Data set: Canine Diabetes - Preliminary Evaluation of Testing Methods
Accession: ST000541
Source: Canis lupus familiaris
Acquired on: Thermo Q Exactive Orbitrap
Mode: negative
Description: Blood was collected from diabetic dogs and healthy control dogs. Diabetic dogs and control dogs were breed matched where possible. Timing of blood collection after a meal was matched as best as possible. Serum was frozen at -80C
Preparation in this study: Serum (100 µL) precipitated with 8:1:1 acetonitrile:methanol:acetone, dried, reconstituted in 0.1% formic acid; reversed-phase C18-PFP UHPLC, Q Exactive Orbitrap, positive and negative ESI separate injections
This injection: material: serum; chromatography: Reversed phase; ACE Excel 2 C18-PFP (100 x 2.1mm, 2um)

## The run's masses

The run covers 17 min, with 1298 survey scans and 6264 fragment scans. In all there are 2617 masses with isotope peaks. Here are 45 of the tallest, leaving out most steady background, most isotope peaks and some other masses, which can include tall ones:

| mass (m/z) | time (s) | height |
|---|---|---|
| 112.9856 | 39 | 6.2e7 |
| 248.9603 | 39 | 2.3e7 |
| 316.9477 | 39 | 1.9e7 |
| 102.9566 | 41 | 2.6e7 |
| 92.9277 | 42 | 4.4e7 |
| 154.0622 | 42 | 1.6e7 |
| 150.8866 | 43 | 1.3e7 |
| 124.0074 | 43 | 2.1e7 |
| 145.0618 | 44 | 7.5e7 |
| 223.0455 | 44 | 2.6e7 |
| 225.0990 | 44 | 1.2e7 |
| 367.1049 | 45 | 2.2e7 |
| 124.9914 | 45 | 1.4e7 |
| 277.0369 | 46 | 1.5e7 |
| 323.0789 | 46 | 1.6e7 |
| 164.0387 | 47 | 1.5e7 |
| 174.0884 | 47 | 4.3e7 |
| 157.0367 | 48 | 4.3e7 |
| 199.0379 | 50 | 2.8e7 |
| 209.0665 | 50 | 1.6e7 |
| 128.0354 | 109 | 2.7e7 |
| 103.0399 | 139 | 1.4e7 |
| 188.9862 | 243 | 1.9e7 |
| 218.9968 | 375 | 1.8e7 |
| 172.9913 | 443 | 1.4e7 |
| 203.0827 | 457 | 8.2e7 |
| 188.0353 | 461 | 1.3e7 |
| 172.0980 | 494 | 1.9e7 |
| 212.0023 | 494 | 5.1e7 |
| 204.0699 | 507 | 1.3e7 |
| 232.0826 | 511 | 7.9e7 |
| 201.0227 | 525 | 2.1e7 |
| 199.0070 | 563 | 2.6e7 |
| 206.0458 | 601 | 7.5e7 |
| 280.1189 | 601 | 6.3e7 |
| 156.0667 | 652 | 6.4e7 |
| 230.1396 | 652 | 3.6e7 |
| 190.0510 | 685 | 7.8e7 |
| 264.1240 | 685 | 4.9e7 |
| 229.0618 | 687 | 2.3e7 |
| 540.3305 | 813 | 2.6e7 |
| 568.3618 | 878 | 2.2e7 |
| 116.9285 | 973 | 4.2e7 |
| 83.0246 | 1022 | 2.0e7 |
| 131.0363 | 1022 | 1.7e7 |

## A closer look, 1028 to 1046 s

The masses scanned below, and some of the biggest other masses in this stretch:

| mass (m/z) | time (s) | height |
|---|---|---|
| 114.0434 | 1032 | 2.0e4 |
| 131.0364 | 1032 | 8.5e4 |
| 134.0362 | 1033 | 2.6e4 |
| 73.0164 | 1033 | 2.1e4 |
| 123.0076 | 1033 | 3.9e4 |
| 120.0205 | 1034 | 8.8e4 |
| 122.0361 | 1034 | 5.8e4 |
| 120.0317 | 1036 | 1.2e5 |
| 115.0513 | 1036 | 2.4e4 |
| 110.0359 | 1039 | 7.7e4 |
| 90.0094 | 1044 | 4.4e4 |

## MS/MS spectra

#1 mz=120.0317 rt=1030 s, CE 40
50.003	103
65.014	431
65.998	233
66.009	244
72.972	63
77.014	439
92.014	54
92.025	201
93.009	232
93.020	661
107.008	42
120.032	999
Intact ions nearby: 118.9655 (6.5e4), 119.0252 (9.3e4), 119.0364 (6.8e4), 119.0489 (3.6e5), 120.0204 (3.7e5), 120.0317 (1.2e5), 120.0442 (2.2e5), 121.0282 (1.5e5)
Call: Ion C4H2N5-, likely [M-H]- of C4H3N5; structure open. (p = 0.98).
Fragment ions:
65.014 C3HN2-
120.032 precursor

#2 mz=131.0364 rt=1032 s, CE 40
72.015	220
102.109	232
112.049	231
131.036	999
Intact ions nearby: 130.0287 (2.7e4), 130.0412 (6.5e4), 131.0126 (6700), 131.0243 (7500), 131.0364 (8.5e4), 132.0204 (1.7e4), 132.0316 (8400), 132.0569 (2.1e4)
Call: Ion formula C6H3N4-; adduct and structure open. A better scan would help confirm this.

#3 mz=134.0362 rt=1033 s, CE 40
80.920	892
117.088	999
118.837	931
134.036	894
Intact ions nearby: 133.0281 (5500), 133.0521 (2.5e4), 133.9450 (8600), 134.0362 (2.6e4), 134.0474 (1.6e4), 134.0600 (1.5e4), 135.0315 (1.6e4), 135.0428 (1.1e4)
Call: Ion formula C6H4N3O-; adduct and structure open. A better scan would help confirm this. Much of the strong signal is not assigned to this ion. The spectrum may be mixed.

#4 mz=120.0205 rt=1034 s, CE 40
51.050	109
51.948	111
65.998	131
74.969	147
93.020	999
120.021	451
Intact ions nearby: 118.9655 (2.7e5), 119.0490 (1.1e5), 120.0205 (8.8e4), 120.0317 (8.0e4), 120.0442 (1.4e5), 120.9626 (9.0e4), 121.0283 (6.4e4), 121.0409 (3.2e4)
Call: Tentative composition C5H2N3O-. A better scan would help confirm this. The spectrum may be mixed.

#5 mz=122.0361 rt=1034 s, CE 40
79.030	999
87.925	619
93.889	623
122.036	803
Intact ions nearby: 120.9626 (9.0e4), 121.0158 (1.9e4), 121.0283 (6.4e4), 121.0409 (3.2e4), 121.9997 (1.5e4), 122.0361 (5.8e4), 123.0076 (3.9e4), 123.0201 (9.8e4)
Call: Tentative composition C5H4N3O-.

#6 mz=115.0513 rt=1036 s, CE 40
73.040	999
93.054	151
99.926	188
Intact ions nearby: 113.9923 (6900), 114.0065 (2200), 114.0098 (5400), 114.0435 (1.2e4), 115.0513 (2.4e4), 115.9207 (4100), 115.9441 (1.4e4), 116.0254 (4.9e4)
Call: Ion C4H7N2O2-, likely [M-H]- of C4H8N2O2; structure open. (p = 0.94).
Chance of each structure for C4H8N2O2 [M-H]-:
0.41 CC(=O)NNC(C)=O
0.04 N-Acetylglycinamide, CC(=O)NCC(N)=O
0.55 none of these
Fragment ions:
73.040 C2H5N2O-

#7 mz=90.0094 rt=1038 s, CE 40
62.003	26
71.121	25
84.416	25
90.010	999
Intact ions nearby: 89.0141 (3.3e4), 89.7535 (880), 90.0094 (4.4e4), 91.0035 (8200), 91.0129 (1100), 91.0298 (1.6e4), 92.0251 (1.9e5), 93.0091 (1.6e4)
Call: Tentative composition C4N3-. This ion alone may not settle the call.

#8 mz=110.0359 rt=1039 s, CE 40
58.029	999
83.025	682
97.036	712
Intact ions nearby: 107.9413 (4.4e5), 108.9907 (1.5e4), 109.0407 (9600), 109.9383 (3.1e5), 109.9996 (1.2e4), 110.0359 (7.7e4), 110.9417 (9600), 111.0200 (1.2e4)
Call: Ion C4H4N3O-, likely [M-H]- of C4H5N3O; structure open. The spectrum may be mixed.

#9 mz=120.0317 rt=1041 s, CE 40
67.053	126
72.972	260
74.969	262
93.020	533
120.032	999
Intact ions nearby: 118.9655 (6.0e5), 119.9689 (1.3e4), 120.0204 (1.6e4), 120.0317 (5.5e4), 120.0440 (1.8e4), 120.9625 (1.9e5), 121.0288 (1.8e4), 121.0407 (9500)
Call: Ion C4H2N5-, likely [M-H]- of C4H3N5; structure open.

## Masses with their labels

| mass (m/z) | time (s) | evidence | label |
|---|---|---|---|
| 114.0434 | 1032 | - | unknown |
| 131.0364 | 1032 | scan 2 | probably C6H3N4- |
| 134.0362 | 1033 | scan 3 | probably C6H4N3O- (the spectrum may be mixed) |
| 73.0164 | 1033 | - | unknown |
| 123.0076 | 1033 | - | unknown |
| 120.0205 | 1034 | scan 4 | tentatively C5H2N3O- (the spectrum may be mixed) |
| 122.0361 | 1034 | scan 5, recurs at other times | tentatively C5H4N3O- (perhaps background, or a peak's tail) |
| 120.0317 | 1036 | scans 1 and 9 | probably C4H3N5 [M-H]- |
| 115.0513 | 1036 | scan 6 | probably C4H8N2O2 [M-H]- |
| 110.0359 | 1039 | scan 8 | probably C4H5N3O [M-H]- (the spectrum may be mixed) |
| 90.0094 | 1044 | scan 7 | tentatively C4N3- |